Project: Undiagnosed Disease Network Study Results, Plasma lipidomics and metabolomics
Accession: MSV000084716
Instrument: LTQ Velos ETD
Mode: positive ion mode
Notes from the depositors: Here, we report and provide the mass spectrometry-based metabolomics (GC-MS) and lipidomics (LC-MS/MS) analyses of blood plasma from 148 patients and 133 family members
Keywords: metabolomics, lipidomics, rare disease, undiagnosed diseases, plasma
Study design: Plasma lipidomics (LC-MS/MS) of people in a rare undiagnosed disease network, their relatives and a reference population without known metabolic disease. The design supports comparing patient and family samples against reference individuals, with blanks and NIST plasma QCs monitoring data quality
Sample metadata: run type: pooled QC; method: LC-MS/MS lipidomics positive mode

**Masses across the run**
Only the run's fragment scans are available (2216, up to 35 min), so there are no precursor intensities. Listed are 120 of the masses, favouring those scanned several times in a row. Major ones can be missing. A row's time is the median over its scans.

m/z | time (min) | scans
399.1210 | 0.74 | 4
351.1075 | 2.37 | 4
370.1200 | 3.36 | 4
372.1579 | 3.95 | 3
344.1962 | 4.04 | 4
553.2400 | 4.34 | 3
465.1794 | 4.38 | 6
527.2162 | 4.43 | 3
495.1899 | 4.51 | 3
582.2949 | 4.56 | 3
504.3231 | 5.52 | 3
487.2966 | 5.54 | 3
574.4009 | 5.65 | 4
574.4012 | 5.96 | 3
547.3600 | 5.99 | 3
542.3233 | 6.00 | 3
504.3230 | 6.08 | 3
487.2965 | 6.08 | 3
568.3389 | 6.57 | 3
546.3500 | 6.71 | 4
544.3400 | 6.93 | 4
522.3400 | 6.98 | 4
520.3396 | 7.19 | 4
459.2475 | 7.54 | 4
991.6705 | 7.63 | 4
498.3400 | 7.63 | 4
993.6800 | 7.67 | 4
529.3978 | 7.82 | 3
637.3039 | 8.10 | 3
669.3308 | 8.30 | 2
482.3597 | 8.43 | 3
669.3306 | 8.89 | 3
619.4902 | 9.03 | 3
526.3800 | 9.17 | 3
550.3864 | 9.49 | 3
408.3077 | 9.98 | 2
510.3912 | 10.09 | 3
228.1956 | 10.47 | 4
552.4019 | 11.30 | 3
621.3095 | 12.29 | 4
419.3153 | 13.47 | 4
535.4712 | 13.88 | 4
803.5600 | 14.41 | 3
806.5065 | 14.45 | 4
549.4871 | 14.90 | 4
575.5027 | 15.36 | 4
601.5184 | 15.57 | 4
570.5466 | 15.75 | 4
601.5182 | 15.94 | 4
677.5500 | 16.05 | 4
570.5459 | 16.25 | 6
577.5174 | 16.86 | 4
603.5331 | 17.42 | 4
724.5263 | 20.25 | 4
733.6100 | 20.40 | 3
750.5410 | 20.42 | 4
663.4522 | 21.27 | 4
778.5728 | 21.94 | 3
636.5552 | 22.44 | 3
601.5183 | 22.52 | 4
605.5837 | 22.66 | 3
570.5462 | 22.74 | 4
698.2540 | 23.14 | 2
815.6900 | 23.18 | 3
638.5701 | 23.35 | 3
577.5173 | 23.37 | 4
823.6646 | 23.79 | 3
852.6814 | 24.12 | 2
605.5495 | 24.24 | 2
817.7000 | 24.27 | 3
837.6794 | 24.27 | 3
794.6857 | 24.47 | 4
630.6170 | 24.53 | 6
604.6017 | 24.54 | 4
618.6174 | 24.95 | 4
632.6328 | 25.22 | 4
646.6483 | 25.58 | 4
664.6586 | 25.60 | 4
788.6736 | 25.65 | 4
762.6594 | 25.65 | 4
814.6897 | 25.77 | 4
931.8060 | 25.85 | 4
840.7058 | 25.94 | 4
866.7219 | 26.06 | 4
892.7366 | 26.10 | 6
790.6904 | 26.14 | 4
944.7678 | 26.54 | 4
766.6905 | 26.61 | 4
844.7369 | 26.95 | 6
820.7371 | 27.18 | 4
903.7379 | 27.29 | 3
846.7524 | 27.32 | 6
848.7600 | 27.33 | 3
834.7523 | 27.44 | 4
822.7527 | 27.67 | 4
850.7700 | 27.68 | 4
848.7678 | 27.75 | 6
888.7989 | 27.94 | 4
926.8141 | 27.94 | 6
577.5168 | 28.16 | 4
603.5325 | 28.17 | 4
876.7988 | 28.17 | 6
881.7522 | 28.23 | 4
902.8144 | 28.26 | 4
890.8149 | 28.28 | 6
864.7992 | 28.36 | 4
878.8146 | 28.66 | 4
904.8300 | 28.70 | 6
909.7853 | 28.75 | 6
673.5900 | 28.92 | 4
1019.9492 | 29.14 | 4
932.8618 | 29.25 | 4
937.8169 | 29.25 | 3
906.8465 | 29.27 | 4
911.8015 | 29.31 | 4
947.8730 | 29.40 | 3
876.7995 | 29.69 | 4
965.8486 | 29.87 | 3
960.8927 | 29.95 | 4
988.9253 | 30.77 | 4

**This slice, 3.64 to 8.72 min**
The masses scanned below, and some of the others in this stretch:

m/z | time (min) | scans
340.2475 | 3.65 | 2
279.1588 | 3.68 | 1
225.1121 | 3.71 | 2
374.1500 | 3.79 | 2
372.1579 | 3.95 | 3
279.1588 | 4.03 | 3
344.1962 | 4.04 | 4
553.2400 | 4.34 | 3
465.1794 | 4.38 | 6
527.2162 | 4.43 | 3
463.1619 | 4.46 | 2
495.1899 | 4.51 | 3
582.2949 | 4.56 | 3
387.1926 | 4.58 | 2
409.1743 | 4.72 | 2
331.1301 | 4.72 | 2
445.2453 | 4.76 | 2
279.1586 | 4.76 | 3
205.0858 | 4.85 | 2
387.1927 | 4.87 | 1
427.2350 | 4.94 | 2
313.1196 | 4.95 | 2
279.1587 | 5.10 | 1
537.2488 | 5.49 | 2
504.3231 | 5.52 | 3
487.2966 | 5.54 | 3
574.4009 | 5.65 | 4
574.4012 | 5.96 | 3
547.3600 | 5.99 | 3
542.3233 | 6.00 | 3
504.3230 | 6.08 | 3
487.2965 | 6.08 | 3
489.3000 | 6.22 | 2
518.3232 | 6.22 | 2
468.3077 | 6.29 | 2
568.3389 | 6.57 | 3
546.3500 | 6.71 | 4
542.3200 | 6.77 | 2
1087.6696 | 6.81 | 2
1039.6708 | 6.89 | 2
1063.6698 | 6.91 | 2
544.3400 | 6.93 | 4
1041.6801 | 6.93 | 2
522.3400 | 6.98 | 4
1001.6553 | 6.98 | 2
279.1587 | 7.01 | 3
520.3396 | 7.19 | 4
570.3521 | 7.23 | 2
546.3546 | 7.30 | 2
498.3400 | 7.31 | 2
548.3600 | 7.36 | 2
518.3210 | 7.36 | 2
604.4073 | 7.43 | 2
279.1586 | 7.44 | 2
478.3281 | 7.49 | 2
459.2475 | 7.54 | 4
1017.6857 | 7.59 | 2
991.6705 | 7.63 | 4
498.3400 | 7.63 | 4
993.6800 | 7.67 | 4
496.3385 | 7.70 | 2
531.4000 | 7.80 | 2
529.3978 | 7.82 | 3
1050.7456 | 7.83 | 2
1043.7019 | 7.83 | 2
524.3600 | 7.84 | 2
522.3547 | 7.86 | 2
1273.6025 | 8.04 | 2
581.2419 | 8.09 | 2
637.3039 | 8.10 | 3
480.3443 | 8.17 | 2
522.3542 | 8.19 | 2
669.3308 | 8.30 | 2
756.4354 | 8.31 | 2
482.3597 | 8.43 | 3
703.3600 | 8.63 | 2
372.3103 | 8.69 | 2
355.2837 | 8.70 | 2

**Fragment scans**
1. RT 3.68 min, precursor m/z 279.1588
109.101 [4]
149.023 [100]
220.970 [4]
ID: Ion C16H23O4+, likely [M+H]+ of C16H22O4; structure open. (p = 0.91). Likely class: Benzene and substituted derivatives.
Fragment ions:
  m/z 149.023 C8H5O3+

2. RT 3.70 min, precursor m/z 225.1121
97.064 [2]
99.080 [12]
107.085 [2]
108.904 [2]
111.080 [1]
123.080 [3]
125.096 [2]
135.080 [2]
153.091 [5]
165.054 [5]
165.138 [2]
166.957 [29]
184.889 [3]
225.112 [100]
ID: The ion is C12H17O4+. This scan alone may not settle the call.

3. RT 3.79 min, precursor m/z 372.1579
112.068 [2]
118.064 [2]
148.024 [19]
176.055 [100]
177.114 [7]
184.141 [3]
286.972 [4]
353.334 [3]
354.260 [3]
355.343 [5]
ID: Best ion formula, uncertain: C19H23ClN5O+. This scan alone may not settle the call. Much of the strong signal is not assigned to this ion.

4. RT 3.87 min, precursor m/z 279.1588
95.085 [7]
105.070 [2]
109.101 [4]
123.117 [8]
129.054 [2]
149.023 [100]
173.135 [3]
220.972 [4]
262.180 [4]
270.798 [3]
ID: Tentatively Dibutyl phthalate, CCCCOC(=O)c1ccccc1C(=O)OCCCC or a related isomer (C16H22O4, [M+H]+). (p = 0.51). Likely class: Benzene and substituted derivatives.
Fragment ions:
  m/z 95.085 C7H11+
  m/z 109.101 C8H13+
  m/z 123.117 C9H15+
  m/z 149.023 C8H5O3+

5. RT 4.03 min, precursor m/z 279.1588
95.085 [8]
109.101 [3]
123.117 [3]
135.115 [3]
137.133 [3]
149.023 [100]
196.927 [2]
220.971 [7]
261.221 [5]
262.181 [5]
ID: Ion C16H23O4+, likely [M+H]+ of C16H22O4; structure open. (p = 0.95). Likely class: Benzene and substituted derivatives.
Fragment ions:
  m/z 95.085 C7H11+
  m/z 149.023 C8H5O3+

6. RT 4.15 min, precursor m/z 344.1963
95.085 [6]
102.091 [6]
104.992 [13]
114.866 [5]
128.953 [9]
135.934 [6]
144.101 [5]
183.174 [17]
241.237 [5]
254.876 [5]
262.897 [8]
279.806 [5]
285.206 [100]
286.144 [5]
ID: By mass alone: 102.091 C5H12NO+, 95.085 C7H11+. No formula scored well. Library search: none.

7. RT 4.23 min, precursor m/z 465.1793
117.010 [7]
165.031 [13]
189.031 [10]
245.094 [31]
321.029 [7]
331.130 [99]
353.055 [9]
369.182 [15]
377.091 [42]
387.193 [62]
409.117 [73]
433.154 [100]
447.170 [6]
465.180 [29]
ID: Precursor loses CH4O to 433.154, C4H8 to 409.117. Formula candidates: C20H35O8P2+ 0.65. Top candidate: [M+H]+ of C20H34O8P2. Under C20H35O8P2+: fragment formulas: 447.170 C20H33O7P2+, 433.154 C19H31O7P2+, 409.117 C16H27O8P2+, 377.091 C15H23O7P2+, 369.182 C19H30O5P+, 353.055 C12H19O8P2+, 321.029 C11H15O7P2+, 245.094 C11H18O4P+, 189.031 C7H10O4P+, 165.031 C5H10O4P+. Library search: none.

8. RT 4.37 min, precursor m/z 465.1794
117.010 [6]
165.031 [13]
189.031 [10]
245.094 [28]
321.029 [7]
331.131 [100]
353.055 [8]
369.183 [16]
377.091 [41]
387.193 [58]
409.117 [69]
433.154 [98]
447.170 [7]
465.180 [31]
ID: Precursor loses CH4O to 433.154, C4H8 to 409.117. Formula candidates: C20H35O8P2+ 0.62. Top candidate: [M+H]+ of C20H34O8P2. Under C20H35O8P2+: fragment formulas: 447.170 C20H33O7P2+, 433.154 C19H31O7P2+, 409.117 C16H27O8P2+, 377.091 C15H23O7P2+, 369.183 C19H30O5P+, 353.055 C12H19O8P2+, 321.029 C11H15O7P2+, 245.094 C11H18O4P+, 189.031 C7H10O4P+, 165.031 C5H10O4P+. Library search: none.

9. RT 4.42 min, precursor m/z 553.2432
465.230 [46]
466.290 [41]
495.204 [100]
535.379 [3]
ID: Formula candidates: C26H42NaO9S+ 0.48. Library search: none.

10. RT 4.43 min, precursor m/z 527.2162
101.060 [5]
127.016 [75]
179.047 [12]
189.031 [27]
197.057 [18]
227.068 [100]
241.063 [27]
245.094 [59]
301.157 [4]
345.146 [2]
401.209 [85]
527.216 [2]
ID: Ion C22H41O10P2+, likely [M+H]+ of C22H40O10P2; structure open. (p = 0.81).
Fragment ions:
  m/z 101.060 C5H9O2+
  m/z 127.016 C2H8O4P+
  m/z 179.047 C6H12O4P+
  m/z 189.031 C7H10O4P+
  m/z 197.057 C6H14O5P+
  m/z 227.068 C7H16O6P+
  m/z 241.063 C11H14O4P+
  m/z 245.094 C11H18O4P+
  m/z 401.209 C20H34O6P+
  m/z 527.216 precursor
Candidates for C22H40O10P2 [M+H]+, with the chance of each:
  0.14 COP(=O)(OC)OCC(CO)(CO)COP(=O)(OC)Oc1ccc(C(C)(C)C)cc1C(C)(C)C (in silico)
  0.86 other

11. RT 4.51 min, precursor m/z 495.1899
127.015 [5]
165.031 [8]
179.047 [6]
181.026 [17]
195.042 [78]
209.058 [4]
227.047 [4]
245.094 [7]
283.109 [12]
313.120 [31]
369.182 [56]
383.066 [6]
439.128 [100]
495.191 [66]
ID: Precursor loses C4H8 to 439.128. Formula candidates: C21H37O9P2+ 0.82. Top candidate: [M+H]+ of C21H36O9P2. Under C21H37O9P2+: assigned product ions: 439.128 C17H29O9P2+, 383.066 C13H21O9P2+, 369.182 C19H30O5P+, 313.120 C15H22O5P+, 283.109 C14H20O4P+, 245.094 C11H18O4P+, 209.058 C7H14O5P+, 195.042 C6H12O5P+, 181.026 C5H10O5P+, 179.047 C6H12O4P+, 165.031 C5H10O4P+, 127.015 C2H8O4P+. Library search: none.

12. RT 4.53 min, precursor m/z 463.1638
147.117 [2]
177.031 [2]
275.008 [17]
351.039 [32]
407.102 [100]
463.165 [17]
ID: Precursor loses C4H8 to 407.102. Formula candidates: C20H33O8P2+ 0.44. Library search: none.

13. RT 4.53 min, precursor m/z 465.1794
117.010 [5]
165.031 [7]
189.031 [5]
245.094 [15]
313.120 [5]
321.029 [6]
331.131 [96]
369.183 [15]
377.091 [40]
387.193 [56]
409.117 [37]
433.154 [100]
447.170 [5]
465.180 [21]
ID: Precursor loses CH4O to 433.154, C4H8 to 409.117. Formula candidates: C20H35O8P2+ 0.62. Top candidate: [M+H]+ of C20H34O8P2. Under C20H35O8P2+: fragments: 447.170 C20H33O7P2+, 433.154 C19H31O7P2+, 409.117 C16H27O8P2+, 377.091 C15H23O7P2+, 369.183 C19H30O5P+, 321.029 C11H15O7P2+, 313.120 C15H22O5P+, 245.094 C11H18O4P+, 189.031 C7H10O4P+, 165.031 C5H10O4P+. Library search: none.

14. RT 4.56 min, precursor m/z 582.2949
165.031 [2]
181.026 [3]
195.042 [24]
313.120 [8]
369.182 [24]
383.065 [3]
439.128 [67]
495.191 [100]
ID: Formula candidates: C26H50NO9P2+ 0.36. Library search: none.

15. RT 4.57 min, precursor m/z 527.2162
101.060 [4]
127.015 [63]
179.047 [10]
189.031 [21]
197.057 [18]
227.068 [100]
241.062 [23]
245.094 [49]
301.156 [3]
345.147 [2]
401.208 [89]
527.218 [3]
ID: Ion C22H41O10P2+, likely [M+H]+ of C22H40O10P2; structure open. (p = 0.81).
Fragment ions:
  m/z 127.015 C2H8O4P+
  m/z 179.047 C6H12O4P+
  m/z 189.031 C7H10O4P+
  m/z 197.057 C6H14O5P+
  m/z 227.068 C7H16O6P+
  m/z 241.062 C11H14O4P+
  m/z 245.094 C11H18O4P+
  m/z 401.208 C20H34O6P+
  m/z 527.218 precursor
Candidates for C22H40O10P2 [M+H]+, with the chance of each:
  0.14 COP(=O)(OC)OCC(CO)(CO)COP(=O)(OC)Oc1ccc(C(C)(C)C)cc1C(C)(C)C (in silico)
  0.86 other

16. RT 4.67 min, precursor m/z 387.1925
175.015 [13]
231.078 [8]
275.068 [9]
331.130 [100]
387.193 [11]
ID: Best ion formula, uncertain: C22H23N6O+. May be an in-source fragment. (p = 0.74).
Fragment ions:
  m/z 331.130 C18H15N6O+
  m/z 387.193 precursor

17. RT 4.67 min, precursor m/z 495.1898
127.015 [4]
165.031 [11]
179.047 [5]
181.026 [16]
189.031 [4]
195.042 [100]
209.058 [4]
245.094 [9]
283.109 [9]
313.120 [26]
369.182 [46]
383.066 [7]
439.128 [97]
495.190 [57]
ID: Precursor loses C4H8 to 439.128. Formula candidates: C21H37O9P2+ 0.83. Top candidate: [M+H]+ of C21H36O9P2. Under C21H37O9P2+: assigned product ions: 439.128 C17H29O9P2+, 383.066 C13H21O9P2+, 369.182 C19H30O5P+, 313.120 C15H22O5P+, 283.109 C14H20O4P+, 245.094 C11H18O4P+, 195.042 C6H12O5P+, 189.031 C7H10O4P+, 181.026 C5H10O5P+, 179.047 C6H12O4P+, 165.031 C5H10O4P+, 127.015 C2H8O4P+. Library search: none.

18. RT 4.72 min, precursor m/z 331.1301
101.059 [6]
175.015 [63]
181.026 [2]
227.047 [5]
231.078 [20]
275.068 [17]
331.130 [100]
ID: Best ion formula, uncertain: C15H24O6P+. (p = 0.50).
Fragment ions:
  m/z 101.059 C5H9O2+
  m/z 175.015 C6H8O4P+
  m/z 227.047 C10H12O4P+
  m/z 231.078 C10H16O4P+
  m/z 275.068 C11H16O6P+
  m/z 331.130 precursor
Candidates for C15H23O6P [M+H]+, with the chance of each:
  0.15 CCCCOP(=O)(OCC1(CO)COC1)Oc1ccccc1 (in silico)
  0.85 other

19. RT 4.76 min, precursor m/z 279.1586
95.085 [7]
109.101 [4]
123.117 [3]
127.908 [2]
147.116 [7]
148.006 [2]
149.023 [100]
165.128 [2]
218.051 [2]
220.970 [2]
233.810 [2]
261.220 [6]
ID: Tentatively Dibutyl phthalate, CCCCOC(=O)c1ccccc1C(=O)OCCCC or a related isomer (C16H22O4, [M+H]+). (p = 0.51). Likely class: Benzene and substituted derivatives.
Fragment ions:
  m/z 95.085 C7H11+
  m/z 109.101 C8H13+
  m/z 147.116 C11H15+
  m/z 149.023 C8H5O3+

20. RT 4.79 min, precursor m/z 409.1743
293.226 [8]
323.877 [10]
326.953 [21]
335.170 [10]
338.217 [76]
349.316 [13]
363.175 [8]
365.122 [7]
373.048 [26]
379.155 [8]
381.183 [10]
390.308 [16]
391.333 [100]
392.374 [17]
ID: Best ion formula, uncertain: C23H25N2O5+. This scan alone may not settle the call. Much of the strong signal is not assigned to this ion.

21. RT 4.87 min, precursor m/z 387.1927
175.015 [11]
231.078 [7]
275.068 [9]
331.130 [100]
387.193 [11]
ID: Precursor loses C4H8 to 331.130. Formula candidates: C19H32O6P+ 0.43. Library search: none.

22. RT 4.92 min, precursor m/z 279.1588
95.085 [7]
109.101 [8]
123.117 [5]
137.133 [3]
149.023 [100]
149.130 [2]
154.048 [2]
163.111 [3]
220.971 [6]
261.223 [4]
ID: Tentatively Dibutyl phthalate, CCCCOC(=O)c1ccccc1C(=O)OCCCC or a related isomer (C16H22O4, [M+H]+). (p = 0.51). Likely class: Benzene and substituted derivatives.
Fragment ions:
  m/z 95.085 C7H11+
  m/z 109.101 C8H13+
  m/z 123.117 C9H15+
  m/z 149.023 C8H5O3+

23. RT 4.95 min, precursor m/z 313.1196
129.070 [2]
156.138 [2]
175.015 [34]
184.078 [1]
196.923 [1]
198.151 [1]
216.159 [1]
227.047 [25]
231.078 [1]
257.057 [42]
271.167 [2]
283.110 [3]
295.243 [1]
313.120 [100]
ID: Precursor loses C4H8 to 257.057. Formula candidates: C15H22O5P+ 0.65. Top candidate: [M+H]+ of C15H21O5P. Under C15H22O5P+: assigned product ions: 283.110 C14H20O4P+, 257.057 C11H14O5P+, 227.047 C10H12O4P+, 175.015 C6H8O4P+, 129.070 C10H9+. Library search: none.

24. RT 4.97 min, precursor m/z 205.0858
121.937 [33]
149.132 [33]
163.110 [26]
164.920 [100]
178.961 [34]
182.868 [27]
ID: Reads as inorganic or metal-containing ion. This scan alone may not settle the call. (p = 0.78)

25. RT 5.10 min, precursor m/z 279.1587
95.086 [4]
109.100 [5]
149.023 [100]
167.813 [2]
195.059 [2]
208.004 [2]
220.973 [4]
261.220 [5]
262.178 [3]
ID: Tentatively Dibutyl phthalate, CCCCOC(=O)c1ccccc1C(=O)OCCCC or a related isomer (C16H22O4, [M+H]+). (p = 0.51). Likely class: Benzene and substituted derivatives.
Fragment ions:
  m/z 95.086 C7H11+
  m/z 109.100 C8H13+
  m/z 149.023 C8H5O3+

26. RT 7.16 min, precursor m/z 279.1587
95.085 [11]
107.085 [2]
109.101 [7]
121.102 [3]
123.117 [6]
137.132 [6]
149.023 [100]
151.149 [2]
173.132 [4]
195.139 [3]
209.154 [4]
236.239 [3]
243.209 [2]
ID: Tentatively Dibutyl phthalate, CCCCOC(=O)c1ccccc1C(=O)OCCCC or a related isomer (C16H22O4, [M+H]+). (p = 0.50). Likely class: Benzene and substituted derivatives.
Fragment ions:
  m/z 95.085 C7H11+
  m/z 109.101 C8H13+
  m/z 123.117 C9H15+
  m/z 137.132 C10H17+
  m/z 149.023 C8H5O3+
  m/z 173.132 C13H17+
  m/z 209.154 C13H21O2+

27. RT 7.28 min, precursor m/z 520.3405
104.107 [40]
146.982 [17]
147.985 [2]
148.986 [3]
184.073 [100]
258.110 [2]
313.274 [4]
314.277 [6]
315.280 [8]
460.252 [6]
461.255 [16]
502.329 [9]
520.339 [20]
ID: Tentatively the lipid LPC 18:2 (C26H50NO7P, [M+H]+). (p = 0.59).
Fragment ions:
  m/z 104.107 C5H14NO+
  m/z 184.073 C5H15NO4P+
  m/z 502.329 C26H49NO6P+
  m/z 520.339 precursor

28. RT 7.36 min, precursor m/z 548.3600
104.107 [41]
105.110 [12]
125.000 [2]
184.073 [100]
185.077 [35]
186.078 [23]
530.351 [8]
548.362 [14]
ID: Tentatively the lipid LPC 20:3 (C28H52NO7P, [M+H]+). The selected precursor is its M+2 isotope peak. (p = 0.65)

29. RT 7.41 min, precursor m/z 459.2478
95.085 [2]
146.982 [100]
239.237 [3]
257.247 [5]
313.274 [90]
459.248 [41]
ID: Tentatively C=COP(=O)(O)OCC(O)COC(=O)CCCCCCCCCCCCCCC or a related isomer (C21H41O7P, [M+Na]+). (p = 0.51). Likely class: Glycerophospholipids.
Fragment ions:
  m/z 146.982 C2H5NaO4P+
  m/z 257.247 C16H33O2+
  m/z 313.274 C19H37O3+
  m/z 459.248 precursor
Candidates for C21H41O7P [M+Na]+, with the chance of each:
  0.25 C=COP(=O)(O)OCC(O)COC(=O)CCCCCCCCCCCCCCC
  0.10 CCCCCCCCCCCCCCCC(=O)OCC(O)COP1(=O)OCCO1 (in silico)
  0.65 other

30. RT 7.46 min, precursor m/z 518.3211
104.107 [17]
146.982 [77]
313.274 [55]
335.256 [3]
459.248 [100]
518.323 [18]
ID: Tentatively the lipid LPC 16:0 (C24H50NO7P, [M+Na]+). (p = 0.64).
Fragment ions:
  m/z 104.107 C5H14NO+
  m/z 146.982 C2H5NaO4P+
  m/z 313.274 C19H37O3+
  m/z 459.248 C21H41NaO7P+
  m/z 518.323 precursor

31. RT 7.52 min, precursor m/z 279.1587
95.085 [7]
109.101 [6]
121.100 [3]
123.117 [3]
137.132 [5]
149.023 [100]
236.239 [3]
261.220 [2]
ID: Tentatively Dibutyl phthalate, CCCCOC(=O)c1ccccc1C(=O)OCCCC or a related isomer (C16H22O4, [M+H]+). (p = 0.51). Likely class: Benzene and substituted derivatives.
Fragment ions:
  m/z 95.085 C7H11+
  m/z 109.101 C8H13+
  m/z 137.132 C10H17+
  m/z 149.023 C8H5O3+

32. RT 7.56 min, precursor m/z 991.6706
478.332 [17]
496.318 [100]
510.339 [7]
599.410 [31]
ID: The ion is C48H101N2O14P2+. This scan alone may not settle the call. (p = 0.95).
Fragment ions:
  m/z 478.332 C31H44NO3+
  m/z 496.318 C27H47NO5P+
  m/z 599.410 C28H59N2O11+

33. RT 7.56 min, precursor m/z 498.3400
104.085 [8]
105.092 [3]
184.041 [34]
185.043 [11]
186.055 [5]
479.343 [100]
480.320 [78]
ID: Best ion formula, uncertain: C27H48NO7+. This scan alone may not settle the call. Much of the strong signal is not assigned to this ion.

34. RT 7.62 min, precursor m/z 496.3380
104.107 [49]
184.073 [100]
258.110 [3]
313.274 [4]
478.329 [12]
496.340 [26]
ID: [M+H]+ of LPC 16:0, C24H50NO7P (rule-based lipid annotation).
Fragment ions:
  m/z 104.107 C5H14NO+
  m/z 184.073 C5H15NO4P+
  m/z 478.329 C24H49NO6P+
  m/z 496.340 precursor

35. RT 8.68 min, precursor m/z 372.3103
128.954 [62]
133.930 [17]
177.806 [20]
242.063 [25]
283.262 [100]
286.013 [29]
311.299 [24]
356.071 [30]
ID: The ion is C21H42NO4+.

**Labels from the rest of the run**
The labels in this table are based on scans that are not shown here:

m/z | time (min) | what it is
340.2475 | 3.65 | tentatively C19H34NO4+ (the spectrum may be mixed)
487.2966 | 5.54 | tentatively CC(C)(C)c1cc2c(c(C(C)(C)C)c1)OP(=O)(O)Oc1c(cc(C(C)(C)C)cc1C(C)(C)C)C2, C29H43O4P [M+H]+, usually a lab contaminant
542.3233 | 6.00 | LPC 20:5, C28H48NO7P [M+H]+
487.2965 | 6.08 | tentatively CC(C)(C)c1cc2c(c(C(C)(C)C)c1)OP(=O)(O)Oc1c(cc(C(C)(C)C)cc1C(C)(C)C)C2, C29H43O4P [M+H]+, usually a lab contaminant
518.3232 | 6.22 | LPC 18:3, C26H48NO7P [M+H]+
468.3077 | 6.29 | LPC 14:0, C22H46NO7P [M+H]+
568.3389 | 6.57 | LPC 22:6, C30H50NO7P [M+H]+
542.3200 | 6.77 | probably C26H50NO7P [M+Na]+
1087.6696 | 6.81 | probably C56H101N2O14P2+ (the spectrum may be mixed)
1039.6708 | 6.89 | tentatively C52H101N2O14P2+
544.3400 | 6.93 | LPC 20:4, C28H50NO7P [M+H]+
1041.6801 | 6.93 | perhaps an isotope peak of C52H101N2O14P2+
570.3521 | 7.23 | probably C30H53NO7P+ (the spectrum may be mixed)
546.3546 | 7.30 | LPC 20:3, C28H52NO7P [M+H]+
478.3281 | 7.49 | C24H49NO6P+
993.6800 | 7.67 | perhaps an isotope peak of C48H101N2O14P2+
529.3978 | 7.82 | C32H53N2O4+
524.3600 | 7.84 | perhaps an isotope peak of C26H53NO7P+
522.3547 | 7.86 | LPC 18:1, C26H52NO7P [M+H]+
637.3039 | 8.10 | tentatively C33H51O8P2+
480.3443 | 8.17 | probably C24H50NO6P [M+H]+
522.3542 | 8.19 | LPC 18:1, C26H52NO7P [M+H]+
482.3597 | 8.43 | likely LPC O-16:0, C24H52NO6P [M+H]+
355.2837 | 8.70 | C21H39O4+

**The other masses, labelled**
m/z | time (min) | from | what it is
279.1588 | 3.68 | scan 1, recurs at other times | probably C16H22O4 [M+H]+ (perhaps background, or a peak's tail)
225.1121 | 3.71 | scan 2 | probably C12H17O4+
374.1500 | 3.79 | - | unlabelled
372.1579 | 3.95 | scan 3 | tentatively C19H23ClN5O+ (the spectrum may be mixed)
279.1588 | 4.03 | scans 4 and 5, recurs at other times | tentatively Dibutyl phthalate or an isomer, C16H22O4 [M+H]+, usually a lab contaminant (perhaps background, or a peak's tail)
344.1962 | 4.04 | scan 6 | unlabelled
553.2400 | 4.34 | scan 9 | unlabelled
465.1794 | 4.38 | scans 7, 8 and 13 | unlabelled
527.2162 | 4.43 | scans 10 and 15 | probably C22H40O10P2 [M+H]+
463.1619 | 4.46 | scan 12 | unlabelled
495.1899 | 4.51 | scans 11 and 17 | unlabelled
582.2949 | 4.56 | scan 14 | unlabelled
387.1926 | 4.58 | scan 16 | tentatively C22H23N6O+
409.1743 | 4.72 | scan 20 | tentatively C23H25N2O5+ (the spectrum may be mixed)
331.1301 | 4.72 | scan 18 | tentatively C15H24O6P+
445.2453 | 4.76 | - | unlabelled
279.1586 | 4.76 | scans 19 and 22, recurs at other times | tentatively Dibutyl phthalate or an isomer, C16H22O4 [M+H]+, usually a lab contaminant (perhaps background, or a peak's tail)
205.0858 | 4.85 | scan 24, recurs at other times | probably an inorganic or metal-containing ion (perhaps background, or a peak's tail)
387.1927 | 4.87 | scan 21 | unlabelled
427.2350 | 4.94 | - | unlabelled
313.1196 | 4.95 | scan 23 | unlabelled
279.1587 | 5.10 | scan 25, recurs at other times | tentatively Dibutyl phthalate or an isomer, C16H22O4 [M+H]+, usually a lab contaminant (perhaps background, or a peak's tail)
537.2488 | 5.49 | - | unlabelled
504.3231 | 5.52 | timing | probably [M+NH4]+ of the molecule that gives 487.2966 (C29H43O4P), usually a lab contaminant
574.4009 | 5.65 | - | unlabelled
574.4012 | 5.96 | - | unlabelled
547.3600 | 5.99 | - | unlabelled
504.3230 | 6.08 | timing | probably [M+NH4]+ of the molecule that gives 487.2965 (C29H43O4P), usually a lab contaminant
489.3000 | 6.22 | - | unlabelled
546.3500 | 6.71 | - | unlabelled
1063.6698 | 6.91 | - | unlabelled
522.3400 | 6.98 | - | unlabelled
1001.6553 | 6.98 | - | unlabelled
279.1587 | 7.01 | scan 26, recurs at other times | tentatively Dibutyl phthalate or an isomer, C16H22O4 [M+H]+, usually a lab contaminant (perhaps background, or a peak's tail)
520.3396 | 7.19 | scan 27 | tentatively LPC 18:2, C26H50NO7P [M+H]+
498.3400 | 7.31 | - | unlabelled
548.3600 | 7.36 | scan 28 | perhaps an isotope peak of C28H53NO7P+
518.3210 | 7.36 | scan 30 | tentatively LPC 16:0, C24H50NO7P [M+Na]+
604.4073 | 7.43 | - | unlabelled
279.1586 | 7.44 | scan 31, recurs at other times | tentatively Dibutyl phthalate or an isomer, C16H22O4 [M+H]+, usually a lab contaminant (perhaps background, or a peak's tail)
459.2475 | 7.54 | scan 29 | tentatively C=COP(=O)(O)OCC(O)COC(=O)CCCCCCCCCCCCCCC or an isomer, C21H41O7P [M+Na]+
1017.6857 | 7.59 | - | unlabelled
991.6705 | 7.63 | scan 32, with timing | probably [2M+H]+ of the molecule that gives 496.3385 (LPC 16:0)
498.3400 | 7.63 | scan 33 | tentatively C27H48NO7+ (the spectrum may be mixed)
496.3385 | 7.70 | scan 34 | LPC 16:0, C24H50NO7P [M+H]+
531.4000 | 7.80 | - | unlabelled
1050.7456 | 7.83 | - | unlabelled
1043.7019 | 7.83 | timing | probably [2M+H]+ of the molecule that gives 522.3547 (LPC 18:1)
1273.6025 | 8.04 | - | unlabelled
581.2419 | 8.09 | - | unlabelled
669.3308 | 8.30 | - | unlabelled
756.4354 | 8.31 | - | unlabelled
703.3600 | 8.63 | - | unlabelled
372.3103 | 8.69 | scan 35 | probably C21H42NO4+

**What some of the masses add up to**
- At 5.54 min, 2 masses probably come from one molecule, tentatively CC(C)(C)c1cc2c(c(C(C)(C)C)c1)OP(=O)(O)Oc1c(cc(C(C)(C)C)cc1C(C)(C)C)C2 (C29H43O4P), usually a lab contaminant: 487.2966 [M+H]+ and 504.3231 [M+NH4]+.
- At 6.08 min, 2 masses probably come from one molecule, tentatively CC(C)(C)c1cc2c(c(C(C)(C)C)c1)OP(=O)(O)Oc1c(cc(C(C)(C)C)cc1C(C)(C)C)C2 (C29H43O4P), usually a lab contaminant: 487.2965 [M+H]+ and 504.3230 [M+NH4]+.
- At 7.70 min, 2 masses probably come from one molecule, LPC 16:0 (C24H50NO7P): 496.3385 [M+H]+ and 991.6705 [2M+H]+.
- At 7.86 min, 2 masses probably come from one molecule, LPC 18:1 (C26H52NO7P): 522.3547 [M+H]+ and 1043.7019 [2M+H]+.